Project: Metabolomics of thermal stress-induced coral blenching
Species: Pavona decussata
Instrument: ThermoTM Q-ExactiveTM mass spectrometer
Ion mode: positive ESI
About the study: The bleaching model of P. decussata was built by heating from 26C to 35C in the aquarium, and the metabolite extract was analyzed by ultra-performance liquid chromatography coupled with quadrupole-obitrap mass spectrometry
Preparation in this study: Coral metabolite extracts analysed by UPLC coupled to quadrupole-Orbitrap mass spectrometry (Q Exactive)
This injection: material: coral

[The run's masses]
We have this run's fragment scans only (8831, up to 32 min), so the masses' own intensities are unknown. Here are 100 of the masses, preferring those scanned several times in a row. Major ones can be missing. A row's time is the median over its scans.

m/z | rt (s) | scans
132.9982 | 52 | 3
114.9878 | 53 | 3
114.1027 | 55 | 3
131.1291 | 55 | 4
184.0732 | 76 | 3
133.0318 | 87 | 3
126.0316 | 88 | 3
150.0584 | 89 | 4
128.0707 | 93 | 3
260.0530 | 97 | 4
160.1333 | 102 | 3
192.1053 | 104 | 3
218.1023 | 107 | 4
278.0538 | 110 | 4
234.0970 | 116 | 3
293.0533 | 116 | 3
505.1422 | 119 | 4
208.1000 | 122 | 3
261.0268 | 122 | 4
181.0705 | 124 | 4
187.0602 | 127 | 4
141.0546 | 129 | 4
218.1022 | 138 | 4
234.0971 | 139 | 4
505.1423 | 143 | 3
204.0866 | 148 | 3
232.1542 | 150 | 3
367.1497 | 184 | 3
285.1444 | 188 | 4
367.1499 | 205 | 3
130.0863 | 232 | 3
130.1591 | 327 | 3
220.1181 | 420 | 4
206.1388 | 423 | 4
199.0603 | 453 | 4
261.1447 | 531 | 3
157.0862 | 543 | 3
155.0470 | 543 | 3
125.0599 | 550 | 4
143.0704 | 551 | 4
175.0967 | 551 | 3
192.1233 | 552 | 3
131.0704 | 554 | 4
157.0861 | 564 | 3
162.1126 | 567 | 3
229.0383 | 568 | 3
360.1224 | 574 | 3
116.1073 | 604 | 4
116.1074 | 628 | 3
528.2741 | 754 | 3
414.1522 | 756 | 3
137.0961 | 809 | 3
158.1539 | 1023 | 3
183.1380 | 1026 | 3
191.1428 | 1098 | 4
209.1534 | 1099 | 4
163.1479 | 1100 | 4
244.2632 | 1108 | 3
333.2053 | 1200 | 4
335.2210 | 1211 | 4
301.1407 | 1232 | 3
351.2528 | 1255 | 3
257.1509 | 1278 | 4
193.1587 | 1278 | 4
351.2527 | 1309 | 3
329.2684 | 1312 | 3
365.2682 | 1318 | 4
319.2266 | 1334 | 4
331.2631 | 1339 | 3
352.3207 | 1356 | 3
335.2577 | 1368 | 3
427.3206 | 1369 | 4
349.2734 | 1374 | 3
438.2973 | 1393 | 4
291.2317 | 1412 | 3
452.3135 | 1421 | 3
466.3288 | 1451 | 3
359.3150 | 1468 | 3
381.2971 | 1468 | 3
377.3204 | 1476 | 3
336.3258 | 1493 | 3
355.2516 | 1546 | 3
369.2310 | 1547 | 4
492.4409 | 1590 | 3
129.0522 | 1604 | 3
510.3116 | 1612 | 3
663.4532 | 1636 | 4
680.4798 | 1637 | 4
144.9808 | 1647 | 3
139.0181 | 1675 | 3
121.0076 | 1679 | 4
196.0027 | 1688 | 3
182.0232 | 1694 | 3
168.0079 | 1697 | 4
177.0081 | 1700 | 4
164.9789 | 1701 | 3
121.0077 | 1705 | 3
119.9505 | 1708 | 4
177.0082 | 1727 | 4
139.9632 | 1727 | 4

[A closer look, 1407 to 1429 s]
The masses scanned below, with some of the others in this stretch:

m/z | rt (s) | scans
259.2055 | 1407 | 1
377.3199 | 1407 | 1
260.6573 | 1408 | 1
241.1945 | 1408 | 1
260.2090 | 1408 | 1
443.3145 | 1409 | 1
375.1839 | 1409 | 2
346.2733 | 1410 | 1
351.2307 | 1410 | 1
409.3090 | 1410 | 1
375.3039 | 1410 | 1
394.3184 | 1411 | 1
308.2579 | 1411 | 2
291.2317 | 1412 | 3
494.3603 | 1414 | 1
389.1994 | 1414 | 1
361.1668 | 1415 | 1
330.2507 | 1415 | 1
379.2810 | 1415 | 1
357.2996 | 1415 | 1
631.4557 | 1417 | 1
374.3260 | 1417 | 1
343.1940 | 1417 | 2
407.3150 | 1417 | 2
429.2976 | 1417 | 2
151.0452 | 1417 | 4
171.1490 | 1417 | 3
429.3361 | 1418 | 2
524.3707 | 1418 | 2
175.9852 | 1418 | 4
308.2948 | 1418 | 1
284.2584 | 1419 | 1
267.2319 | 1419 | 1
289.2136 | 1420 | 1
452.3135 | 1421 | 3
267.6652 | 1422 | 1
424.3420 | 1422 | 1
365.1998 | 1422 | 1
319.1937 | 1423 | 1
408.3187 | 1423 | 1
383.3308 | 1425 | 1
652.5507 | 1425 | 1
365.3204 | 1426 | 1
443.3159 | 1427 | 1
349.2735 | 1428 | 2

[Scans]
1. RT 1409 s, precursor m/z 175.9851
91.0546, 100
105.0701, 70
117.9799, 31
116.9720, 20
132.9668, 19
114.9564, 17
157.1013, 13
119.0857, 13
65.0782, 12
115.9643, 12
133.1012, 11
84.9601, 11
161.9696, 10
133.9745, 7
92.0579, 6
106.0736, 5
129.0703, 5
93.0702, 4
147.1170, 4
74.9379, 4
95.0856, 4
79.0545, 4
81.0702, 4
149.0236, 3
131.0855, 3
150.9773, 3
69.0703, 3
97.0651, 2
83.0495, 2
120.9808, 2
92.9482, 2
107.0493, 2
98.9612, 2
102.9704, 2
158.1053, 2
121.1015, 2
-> Likely inorganic or metal-containing ion. A better scan would help confirm this.

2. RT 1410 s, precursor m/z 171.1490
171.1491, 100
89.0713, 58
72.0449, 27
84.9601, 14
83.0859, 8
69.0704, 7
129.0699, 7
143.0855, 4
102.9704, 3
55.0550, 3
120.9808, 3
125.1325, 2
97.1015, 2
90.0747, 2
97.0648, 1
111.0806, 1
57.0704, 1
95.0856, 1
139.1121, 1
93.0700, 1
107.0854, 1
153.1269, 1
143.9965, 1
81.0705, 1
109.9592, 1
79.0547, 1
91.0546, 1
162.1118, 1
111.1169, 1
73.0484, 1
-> [M+H]+ of C9H18N2O; best candidate, uncertain: 3-Cyclohexyl-1,1-dimethylurea, CN(C)C(=O)NC1CCCCC1.
Peak assignments:
  55.0550 = C4H7+
  69.0704 = C5H9+
  72.0449 = C3H6NO+ loss of C6H13N
  83.0859 = C6H11+ loss of C3H8N2O
  89.0713 = C3H9N2O+ loss of C6H10
  171.1491 = precursor
Chance of each structure for C9H18N2O [M+H]+:
  3-Cyclohexyl-1,1-dimethylurea, CN(C)C(=O)NC1CCCCC1, p=0.62
  other, p=0.38

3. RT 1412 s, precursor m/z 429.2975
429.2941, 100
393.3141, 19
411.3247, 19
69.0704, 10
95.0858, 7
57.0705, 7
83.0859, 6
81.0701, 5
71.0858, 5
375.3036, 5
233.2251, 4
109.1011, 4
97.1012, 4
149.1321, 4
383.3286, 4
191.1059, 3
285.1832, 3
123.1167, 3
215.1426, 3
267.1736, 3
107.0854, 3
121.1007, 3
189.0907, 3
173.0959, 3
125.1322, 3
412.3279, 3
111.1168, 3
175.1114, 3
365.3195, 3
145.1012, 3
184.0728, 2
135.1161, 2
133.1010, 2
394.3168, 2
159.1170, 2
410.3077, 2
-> Small ions: 159.1170 C12H15+, 149.1321 C11H17+, 145.1012 C11H13+, 133.1010 C10H13+, 125.1322 C9H17+, 123.1167 C9H15+, 121.1007 C9H13+, 111.1168 C8H15+, 109.1011 C8H13+, 107.0854 C8H11+, 97.1012 C7H13+, 95.0858 C7H11+, 83.0859 C6H11+, 81.0701 C6H9+, 71.0858 C5H11+, 69.0704 C5H9+, 57.0705 C4H9+.

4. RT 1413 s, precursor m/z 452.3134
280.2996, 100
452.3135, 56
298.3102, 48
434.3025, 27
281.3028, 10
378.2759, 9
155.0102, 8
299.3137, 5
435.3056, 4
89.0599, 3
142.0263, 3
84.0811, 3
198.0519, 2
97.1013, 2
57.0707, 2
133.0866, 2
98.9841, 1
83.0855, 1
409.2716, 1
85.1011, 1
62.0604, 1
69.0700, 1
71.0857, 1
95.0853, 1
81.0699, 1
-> A weak lead: LPE O-17:1, C22H46NO6P, [M+H]+.
Peak assignments:
  155.0102 = C3H8O5P+
  280.2996 = C19H38N+
  298.3102 = C19H40NO+
  378.2759 = C19H41NO4P+ loss of C3H6O2
  434.3025 = C22H45NO5P+ loss of H2O
  452.3135 = precursor

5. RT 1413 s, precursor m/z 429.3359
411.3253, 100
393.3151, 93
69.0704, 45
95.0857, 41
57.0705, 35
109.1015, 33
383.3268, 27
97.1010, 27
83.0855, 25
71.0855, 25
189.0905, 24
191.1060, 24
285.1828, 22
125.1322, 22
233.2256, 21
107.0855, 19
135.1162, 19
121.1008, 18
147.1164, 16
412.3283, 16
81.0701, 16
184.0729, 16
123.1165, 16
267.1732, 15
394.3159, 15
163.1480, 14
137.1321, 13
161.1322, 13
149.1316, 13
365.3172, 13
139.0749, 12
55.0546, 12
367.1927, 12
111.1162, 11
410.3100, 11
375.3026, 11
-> Likely formula C28H44O3 ([M+H]+, ion C28H45O3+).
Peak assignments:
  55.0546 = C4H7+
  57.0705 = C4H9+
  69.0704 = C5H9+
  71.0855 = C5H11+
  81.0701 = C6H9+
  83.0855 = C6H11+
  95.0857 = C7H11+
  97.1010 = C7H13+
  107.0855 = C8H11+
  109.1015 = C8H13+
  111.1162 = C8H15+
  121.1008 = C9H13+
  123.1165 = C9H15+
  125.1322 = C9H17+
  135.1162 = C10H15+
  137.1321 = C10H17+
  139.0749 = C8H11O2+
  147.1164 = C11H15+
  161.1322 = C12H17+
  163.1480 = C12H19+
  189.0905 = C12H13O2+
  191.1060 = C12H15O2+
  393.3151 = C28H41O+ loss of 2 H2O
  411.3253 = C28H43O2+ loss of H2O
Chance of each structure for C28H44O3 [M+H]+:
  Ergosterol peroxide, CC(C)C(C)C=CC(C)C1CCC2C1(C)CCC1C23C=CC2(CC(O)CCC12C)OO3, p=0.19
  3beta,5alpha-dihydroxyergosta-7,22-dien-6-one, CC(C)C(C)C=CC(C)C1CCC2C3=CC(=O)C4(O)CC(O)CCC4(C)C3CCC21C, p=0.07
  other, p=0.74

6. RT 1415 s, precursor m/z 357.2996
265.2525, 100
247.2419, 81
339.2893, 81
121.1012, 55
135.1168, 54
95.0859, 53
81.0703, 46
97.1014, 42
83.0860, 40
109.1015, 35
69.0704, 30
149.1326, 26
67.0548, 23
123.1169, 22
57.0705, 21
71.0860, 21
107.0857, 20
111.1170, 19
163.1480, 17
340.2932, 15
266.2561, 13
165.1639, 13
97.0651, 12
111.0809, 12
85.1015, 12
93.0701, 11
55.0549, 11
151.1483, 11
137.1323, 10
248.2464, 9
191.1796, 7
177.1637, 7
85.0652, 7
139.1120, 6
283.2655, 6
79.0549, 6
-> [M+H]+ of MG 18:1, C21H40O4; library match, given at the level the spectrum supports. Double-bond position and branching are not determined. (monoacylglycerol).
Peak assignments:
  55.0549 = C4H7+
  57.0705 = C4H9+
  67.0548 = C5H7+
  69.0704 = C5H9+
  71.0860 = C5H11+
  79.0549 = C6H7+
  81.0703 = C6H9+
  83.0860 = C6H11+
  85.0652 = C5H9O+
  85.1015 = C6H13+
  93.0701 = C7H9+
  95.0859 = C7H11+
  97.0651 = C6H9O+
  97.1014 = C7H13+
  107.0857 = C8H11+
  109.1015 = C8H13+
  111.0809 = C7H11O+
  111.1170 = C8H15+
  121.1012 = C9H13+
  123.1169 = C9H15+
  135.1168 = C10H15+
  137.1323 = C10H17+
  139.1120 = C9H15O+
  149.1326 = C11H17+
  151.1483 = C11H19+
  163.1480 = C12H19+
  165.1639 = C12H21+
  177.1637 = C13H21+
  191.1796 = C14H23+
  247.2419 = C18H31+
  265.2525 = C18H33O+ loss of C3H8O3
  339.2893 = C21H39O3+ loss of H2O

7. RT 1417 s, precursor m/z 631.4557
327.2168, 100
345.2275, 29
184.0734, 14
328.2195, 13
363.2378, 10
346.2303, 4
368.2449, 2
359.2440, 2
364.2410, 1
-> Ranked ion formulas (unconfirmed): C38H63O7+, score 0.67. Top candidate: [M+H]+ of C38H62O7. Assuming C38H63O7+: assigned ions: 363.2378 C18H35O7+, 345.2275 C18H33O6+, 327.2168 C18H31O5+.

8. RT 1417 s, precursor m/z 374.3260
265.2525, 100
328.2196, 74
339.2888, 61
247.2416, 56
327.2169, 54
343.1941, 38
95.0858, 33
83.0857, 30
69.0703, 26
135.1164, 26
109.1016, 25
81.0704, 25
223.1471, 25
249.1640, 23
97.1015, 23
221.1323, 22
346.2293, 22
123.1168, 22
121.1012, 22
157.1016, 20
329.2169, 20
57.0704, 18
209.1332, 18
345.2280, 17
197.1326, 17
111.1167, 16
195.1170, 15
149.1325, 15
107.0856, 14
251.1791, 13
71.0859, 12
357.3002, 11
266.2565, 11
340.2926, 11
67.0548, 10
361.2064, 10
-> Appears at about the same time as scan 6, and together they fit one molecule, C21H40O4, as [M+H]+ there and [M+NH4]+ here. A weak lead: MG 18:1, C21H40O4, [M+NH4]+. This ion alone may not settle the call.
Peak assignments:
  57.0704 = C4H9+
  67.0548 = C5H7+
  69.0703 = C5H9+
  71.0859 = C5H11+
  81.0704 = C6H9+
  83.0857 = C6H11+
  95.0858 = C7H11+
  97.1015 = C7H13+
  107.0856 = C8H11+
  109.1016 = C8H13+
  111.1167 = C8H15+
  121.1012 = C9H13+
  123.1168 = C9H15+
  135.1164 = C10H15+
  149.1325 = C11H17+
  157.1016 = C12H13+
  247.2416 = C18H31+
  265.2525 = C18H33O+
  339.2888 = C21H39O3+ loss of H2O + NH3
  357.3002 = C21H41O4+ loss of NH3

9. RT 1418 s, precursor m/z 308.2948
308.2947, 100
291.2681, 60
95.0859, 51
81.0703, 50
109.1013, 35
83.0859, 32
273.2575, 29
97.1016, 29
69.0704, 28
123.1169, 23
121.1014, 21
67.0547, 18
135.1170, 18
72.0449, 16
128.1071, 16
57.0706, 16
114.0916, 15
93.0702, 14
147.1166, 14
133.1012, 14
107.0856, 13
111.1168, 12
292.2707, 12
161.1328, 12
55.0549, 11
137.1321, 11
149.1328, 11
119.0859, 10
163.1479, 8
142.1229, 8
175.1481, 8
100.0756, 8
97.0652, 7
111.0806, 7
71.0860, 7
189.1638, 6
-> A weak lead: FA 20:2 amide, C20H37NO, [M+H]+.
Peak assignments:
  55.0549 = C4H7+
  57.0706 = C4H9+
  67.0547 = C5H7+
  69.0704 = C5H9+
  71.0860 = C5H11+
  72.0449 = C3H6NO+
  81.0703 = C6H9+
  83.0859 = C6H11+
  93.0702 = C7H9+
  95.0859 = C7H11+
  97.0652 = C6H9O+
  97.1016 = C7H13+
  100.0756 = C5H10NO+
  107.0856 = C8H11+
  109.1013 = C8H13+
  111.0806 = C7H11O+
  111.1168 = C8H15+
  114.0916 = C6H12NO+
  119.0859 = C9H11+
  121.1014 = C9H13+
  123.1169 = C9H15+
  128.1071 = C7H14NO+
  133.1012 = C10H13+
  135.1170 = C10H15+
  137.1321 = C10H17+
  142.1229 = C8H16NO+
  147.1166 = C11H15+
  149.1328 = C11H17+
  161.1328 = C12H17+
  163.1479 = C12H19+
  273.2575 = C20H33+ loss of H2O + NH3
  291.2681 = C20H35O+ loss of NH3
  308.2947 = precursor

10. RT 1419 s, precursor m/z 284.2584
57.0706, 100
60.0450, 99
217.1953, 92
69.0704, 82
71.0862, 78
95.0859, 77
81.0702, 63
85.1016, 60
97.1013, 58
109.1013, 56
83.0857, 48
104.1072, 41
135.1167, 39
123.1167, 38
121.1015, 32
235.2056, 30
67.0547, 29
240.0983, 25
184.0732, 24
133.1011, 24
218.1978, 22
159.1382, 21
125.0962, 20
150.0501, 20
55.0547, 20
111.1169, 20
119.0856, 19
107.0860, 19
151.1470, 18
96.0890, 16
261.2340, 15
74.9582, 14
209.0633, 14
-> Ion formula C17H34NO2+; adduct and structure open.
Peak assignments:
  55.0547 = C4H7+
  57.0706 = C4H9+
  60.0450 = C2H6NO+
  67.0547 = C5H7+
  69.0704 = C5H9+
  71.0862 = C5H11+
  81.0702 = C6H9+
  83.0857 = C6H11+
  85.1016 = C6H13+
  95.0859 = C7H11+
  97.1013 = C7H13+
  104.1072 = C5H14NO+
  107.0860 = C8H11+
  109.1013 = C8H13+
  111.1169 = C8H15+
  119.0856 = C9H11+
  121.1015 = C9H13+
  123.1167 = C9H15+
  125.0962 = C8H13O+
  133.1011 = C10H13+
  135.1167 = C10H15+
  159.1382 = C9H19O2+
  217.1953 = C16H25+
  235.2056 = C16H27O+

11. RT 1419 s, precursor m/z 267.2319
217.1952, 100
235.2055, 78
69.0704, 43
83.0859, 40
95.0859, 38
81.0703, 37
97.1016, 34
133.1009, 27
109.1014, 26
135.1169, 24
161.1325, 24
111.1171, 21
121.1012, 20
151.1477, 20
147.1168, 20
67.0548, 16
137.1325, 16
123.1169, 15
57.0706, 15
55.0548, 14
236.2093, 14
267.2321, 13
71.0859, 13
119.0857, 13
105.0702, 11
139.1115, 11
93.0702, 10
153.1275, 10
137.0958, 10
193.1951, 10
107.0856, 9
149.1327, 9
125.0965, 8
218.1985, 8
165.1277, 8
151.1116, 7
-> Ion formula C17H31O2+; adduct and structure open.
Peak assignments:
  55.0548 = C4H7+
  57.0706 = C4H9+
  67.0548 = C5H7+
  69.0704 = C5H9+
  71.0859 = C5H11+
  81.0703 = C6H9+
  83.0859 = C6H11+
  93.0702 = C7H9+
  95.0859 = C7H11+
  97.1016 = C7H13+
  105.0702 = C8H9+
  107.0856 = C8H11+
  109.1014 = C8H13+
  111.1171 = C8H15+
  119.0857 = C9H11+
  121.1012 = C9H13+
  123.1169 = C9H15+
  125.0965 = C8H13O+
  133.1009 = C10H13+
  135.1169 = C10H15+
  137.0958 = C9H13O+
  137.1325 = C10H17+
  139.1115 = C9H15O+
  149.1327 = C11H17+
  151.1116 = C10H15O+
  151.1477 = C11H19+
  153.1275 = C10H17O+
  165.1277 = C11H17O+
  193.1951 = C14H25+ loss of C3H6O2
  217.1952 = C16H25+
  235.2055 = C16H27O+ loss of CH4O
  267.2321 = precursor

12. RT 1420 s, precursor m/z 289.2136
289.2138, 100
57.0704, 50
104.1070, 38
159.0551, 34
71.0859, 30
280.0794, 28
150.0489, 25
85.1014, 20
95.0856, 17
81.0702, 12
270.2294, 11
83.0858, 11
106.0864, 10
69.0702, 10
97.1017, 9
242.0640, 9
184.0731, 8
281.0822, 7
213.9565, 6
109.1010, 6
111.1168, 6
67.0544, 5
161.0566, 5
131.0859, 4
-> Ion formula C17H30NaO2+; adduct and structure open. This ion alone may not settle the call.

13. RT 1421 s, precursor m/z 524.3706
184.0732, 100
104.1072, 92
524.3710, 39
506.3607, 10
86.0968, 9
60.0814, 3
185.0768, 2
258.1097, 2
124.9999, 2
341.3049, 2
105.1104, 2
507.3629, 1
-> [M+H]+ of LPC 18:0, C26H54NO7P (rule-based lipid annotation). Branching and the place of the chain on the backbone are not determined.
Peak assignments:
  86.0968 = C5H12N+
  104.1072 = C5H14NO+
  184.0732 = C5H15NO4P+
  506.3607 = C26H53NO6P+ loss of H2O
  524.3710 = precursor

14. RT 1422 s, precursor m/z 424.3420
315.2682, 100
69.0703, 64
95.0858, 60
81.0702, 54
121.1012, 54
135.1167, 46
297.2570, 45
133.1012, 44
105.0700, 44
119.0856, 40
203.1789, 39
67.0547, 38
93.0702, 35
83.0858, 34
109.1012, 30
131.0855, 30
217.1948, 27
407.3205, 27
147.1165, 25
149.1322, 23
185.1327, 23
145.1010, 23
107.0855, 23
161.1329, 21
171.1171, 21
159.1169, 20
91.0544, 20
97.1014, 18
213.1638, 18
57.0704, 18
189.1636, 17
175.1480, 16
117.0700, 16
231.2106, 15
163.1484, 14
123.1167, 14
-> Likely formula C25H42O4 ([M+NH4]+, ion C25H46NO4+).
Peak assignments:
  57.0704 = C4H9+
  67.0547 = C5H7+
  69.0703 = C5H9+
  81.0702 = C6H9+
  83.0858 = C6H11+
  91.0544 = C7H7+
  93.0702 = C7H9+
  95.0858 = C7H11+
  97.1014 = C7H13+
  105.0700 = C8H9+
  107.0855 = C8H11+
  109.1012 = C8H13+
  117.0700 = C9H9+
  119.0856 = C9H11+
  121.1012 = C9H13+
  123.1167 = C9H15+
  131.0855 = C10H11+
  133.1012 = C10H13+
  135.1167 = C10H15+
  145.1010 = C11H13+
  147.1165 = C11H15+
  149.1322 = C11H17+
  159.1169 = C12H15+
  161.1329 = C12H17+
  163.1484 = C12H19+
  171.1171 = C13H15+
  175.1480 = C13H19+
  185.1327 = C14H17+
  189.1636 = C14H21+
  203.1789 = C15H23+
  213.1638 = C16H21+
  217.1948 = C16H25+
  231.2106 = C17H27+
  297.2570 = C22H33+
  315.2682 = C22H35O+

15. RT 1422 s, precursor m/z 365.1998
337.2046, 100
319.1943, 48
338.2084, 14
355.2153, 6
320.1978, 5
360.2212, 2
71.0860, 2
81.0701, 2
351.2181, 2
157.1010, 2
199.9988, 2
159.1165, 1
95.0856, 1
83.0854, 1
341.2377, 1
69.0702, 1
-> Ranked ion formulas (unconfirmed): C17H33O6S+, score 0.13. Precursor loses CO to 337.2046, CH2O2 to 319.1943.

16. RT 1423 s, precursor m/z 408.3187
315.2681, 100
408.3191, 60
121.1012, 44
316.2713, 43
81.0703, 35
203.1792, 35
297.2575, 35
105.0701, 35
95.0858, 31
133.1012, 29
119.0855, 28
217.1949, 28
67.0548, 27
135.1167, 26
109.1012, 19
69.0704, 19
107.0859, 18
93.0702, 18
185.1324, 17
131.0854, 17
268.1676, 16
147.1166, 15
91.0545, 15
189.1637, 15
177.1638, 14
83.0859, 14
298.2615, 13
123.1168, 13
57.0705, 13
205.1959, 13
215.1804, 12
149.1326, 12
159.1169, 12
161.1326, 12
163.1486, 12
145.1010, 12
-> A weak lead: MG 22:4, C25H42O4, [M+H]+. What was isolated is the M+1 isotope of that ion.

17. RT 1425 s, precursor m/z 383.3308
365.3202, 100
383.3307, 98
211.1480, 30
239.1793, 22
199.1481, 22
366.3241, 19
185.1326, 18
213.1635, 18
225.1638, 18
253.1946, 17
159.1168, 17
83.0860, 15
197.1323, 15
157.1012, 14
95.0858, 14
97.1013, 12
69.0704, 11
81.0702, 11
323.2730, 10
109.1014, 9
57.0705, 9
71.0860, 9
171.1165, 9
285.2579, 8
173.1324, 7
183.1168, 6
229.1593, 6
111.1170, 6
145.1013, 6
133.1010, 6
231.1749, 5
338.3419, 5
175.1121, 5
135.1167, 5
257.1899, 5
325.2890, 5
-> Ion formula C27H43O+; adduct and structure open. Class: Steroids and steroid derivatives.
Peak assignments:
  57.0705 = C4H9+
  69.0704 = C5H9+
  71.0860 = C5H11+
  81.0702 = C6H9+
  83.0860 = C6H11+
  95.0858 = C7H11+
  97.1013 = C7H13+
  109.1014 = C8H13+
  111.1170 = C8H15+
  133.1010 = C10H13+
  135.1167 = C10H15+
  145.1013 = C11H13+
  157.1012 = C12H13+
  159.1168 = C12H15+
  171.1165 = C13H15+
  173.1324 = C13H17+
  175.1121 = C12H15O+
  183.1168 = C14H15+
  185.1326 = C14H17+
  197.1323 = C15H17+
  199.1481 = C15H19+
  211.1480 = C16H19+
  213.1635 = C16H21+
  225.1638 = C17H21+
  229.1593 = C16H21O+
  231.1749 = C16H23O+
  239.1793 = C18H23+
  253.1946 = C19H25+
  257.1899 = C18H25O+
  285.2579 = C21H33+ loss of C6H10O
  323.2730 = C24H35+ loss of C3H8O
  325.2890 = C24H37+ loss of C3H6O
  365.3202 = C27H41+ loss of H2O
  383.3307 = precursor

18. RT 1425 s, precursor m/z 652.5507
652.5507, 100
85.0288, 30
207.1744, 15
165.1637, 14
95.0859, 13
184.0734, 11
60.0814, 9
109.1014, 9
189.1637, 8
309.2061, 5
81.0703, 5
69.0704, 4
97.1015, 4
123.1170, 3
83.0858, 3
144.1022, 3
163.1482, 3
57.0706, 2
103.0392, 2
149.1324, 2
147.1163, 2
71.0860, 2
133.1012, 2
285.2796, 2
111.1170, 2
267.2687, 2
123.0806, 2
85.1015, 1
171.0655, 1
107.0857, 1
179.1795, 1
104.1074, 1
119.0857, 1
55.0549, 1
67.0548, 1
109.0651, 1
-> Ranked ion formulas (unconfirmed): C39H74NO6+, score 0.90. Assuming C39H74NO6+: fragments: 309.2061 C18H29O4+, 285.2796 C18H37O2+, 267.2687 C18H35O+, 207.1744 C14H23O+, 189.1637 C14H21+, 179.1795 C13H23+, 171.0655 C8H11O4+, 165.1637 C12H21+, 163.1482 C12H19+, 149.1324 C11H17+, 147.1163 C11H15+, 133.1012 C10H13+, 123.1170 C9H15+, 123.0806 C8H11O+, 119.0857 C9H11+, 111.1170 C8H15+, 109.1014 C8H13+, 107.0857 C8H11+, 103.0392 C4H7O3+, 97.1015 C7H13+, 95.0859 C7H11+, 85.1015 C6H13+, 85.0288 C4H5O2+, 83.0858 C6H11+, 81.0703 C6H9+, 71.0860 C5H11+, 69.0704 C5H9+, 57.0706 C4H9+, 55.0549 C4H7+.

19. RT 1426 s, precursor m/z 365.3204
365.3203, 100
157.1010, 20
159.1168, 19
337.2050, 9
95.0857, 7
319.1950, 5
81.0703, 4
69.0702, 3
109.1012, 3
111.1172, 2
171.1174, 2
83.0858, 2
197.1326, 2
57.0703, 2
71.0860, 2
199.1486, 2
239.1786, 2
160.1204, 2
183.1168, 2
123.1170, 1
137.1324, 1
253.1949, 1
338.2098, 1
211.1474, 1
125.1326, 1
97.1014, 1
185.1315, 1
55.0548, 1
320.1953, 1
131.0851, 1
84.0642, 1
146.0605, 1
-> Tentative composition C27H41+.
Peak assignments:
  55.0548 = C4H7+
  57.0703 = C4H9+
  69.0702 = C5H9+
  71.0860 = C5H11+
  81.0703 = C6H9+
  83.0858 = C6H11+
  95.0857 = C7H11+
  97.1014 = C7H13+
  109.1012 = C8H13+
  111.1172 = C8H15+
  123.1170 = C9H15+
  125.1326 = C9H17+
  131.0851 = C10H11+
  137.1324 = C10H17+
  157.1010 = C12H13+
  159.1168 = C12H15+
  171.1174 = C13H15+
  183.1168 = C14H15+
  197.1326 = C15H17+
  199.1486 = C15H19+
  253.1949 = C19H25+
  365.3203 = precursor

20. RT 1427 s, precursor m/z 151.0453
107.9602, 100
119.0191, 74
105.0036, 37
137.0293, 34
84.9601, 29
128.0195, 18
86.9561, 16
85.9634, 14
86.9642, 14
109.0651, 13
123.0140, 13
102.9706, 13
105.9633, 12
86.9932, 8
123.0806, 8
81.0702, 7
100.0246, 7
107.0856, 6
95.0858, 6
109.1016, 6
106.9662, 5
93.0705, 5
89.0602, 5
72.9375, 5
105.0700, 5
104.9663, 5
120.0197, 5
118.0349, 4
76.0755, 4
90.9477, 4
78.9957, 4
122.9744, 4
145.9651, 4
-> Precursor loses C2H4 to 123.0140, CH4O to 119.0191, C2H6O to 105.0036. Small ions: 105.0700 C8H9+.

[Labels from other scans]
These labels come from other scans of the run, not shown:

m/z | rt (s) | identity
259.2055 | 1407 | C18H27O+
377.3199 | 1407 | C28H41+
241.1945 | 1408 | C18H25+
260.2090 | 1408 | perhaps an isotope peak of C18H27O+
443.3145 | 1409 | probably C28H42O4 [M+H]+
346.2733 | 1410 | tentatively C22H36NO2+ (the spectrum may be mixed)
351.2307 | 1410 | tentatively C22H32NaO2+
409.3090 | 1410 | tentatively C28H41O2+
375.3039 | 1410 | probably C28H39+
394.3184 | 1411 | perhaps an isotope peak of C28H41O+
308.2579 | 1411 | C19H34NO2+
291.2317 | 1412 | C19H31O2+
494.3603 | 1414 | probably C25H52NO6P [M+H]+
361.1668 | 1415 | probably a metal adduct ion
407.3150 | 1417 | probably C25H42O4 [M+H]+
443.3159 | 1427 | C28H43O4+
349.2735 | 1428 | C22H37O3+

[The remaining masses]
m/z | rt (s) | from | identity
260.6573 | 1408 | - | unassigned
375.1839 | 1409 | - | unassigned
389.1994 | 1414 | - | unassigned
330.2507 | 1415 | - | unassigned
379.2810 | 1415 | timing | probably [M+Na]+ of the molecule that gives 357.2996 (putatively MG 18:1)
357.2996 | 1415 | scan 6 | putatively MG 18:1, C21H40O4 [M+H]+
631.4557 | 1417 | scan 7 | unassigned
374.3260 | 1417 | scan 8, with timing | probably [M+NH4]+ of the molecule that gives 357.2996 (putatively MG 18:1)
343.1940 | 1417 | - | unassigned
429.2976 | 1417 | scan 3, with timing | probably [M+Na]+ of the molecule that gives 407.3150 (C25H42O4)
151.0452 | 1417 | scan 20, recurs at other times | unassigned (perhaps background, or a peak's tail)
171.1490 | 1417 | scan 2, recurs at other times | tentatively 3-Cyclohexyl-1,1-dimethylurea, C9H18N2O [M+H]+ (perhaps background, or a peak's tail)
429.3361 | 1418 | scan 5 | probably C28H44O3 [M+H]+
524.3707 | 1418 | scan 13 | LPC 18:0, C26H54NO7P [M+H]+
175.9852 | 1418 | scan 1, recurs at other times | probably an inorganic or metal-containing ion (perhaps background, or a peak's tail)
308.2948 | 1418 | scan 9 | tentatively FA 20:2 amide, C20H37NO [M+H]+
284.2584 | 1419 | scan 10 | C17H34NO2+
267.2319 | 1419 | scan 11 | C17H31O2+
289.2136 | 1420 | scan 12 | probably C17H30NaO2+
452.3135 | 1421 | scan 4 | tentatively LPE O-17:1, C22H46NO6P [M+H]+
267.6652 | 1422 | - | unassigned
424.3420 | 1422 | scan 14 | probably C25H42O4 [M+NH4]+
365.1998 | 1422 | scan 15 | unassigned
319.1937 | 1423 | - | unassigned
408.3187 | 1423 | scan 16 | perhaps an isotope peak of C25H43O4+
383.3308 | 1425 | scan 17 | C27H43O+
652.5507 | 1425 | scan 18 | unassigned
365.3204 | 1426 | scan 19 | tentatively C27H41+

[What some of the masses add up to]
- At 1415 s, 3 masses probably come from one molecule, putatively MG 18:1 (C21H40O4): 357.2996 [M+H]+, 379.2810 [M+Na]+ and 374.3260 [M+NH4]+.
- At 1417 s, 2 masses probably come from one molecule, C25H42O4: 407.3150 [M+H]+ and 429.2976 [M+Na]+.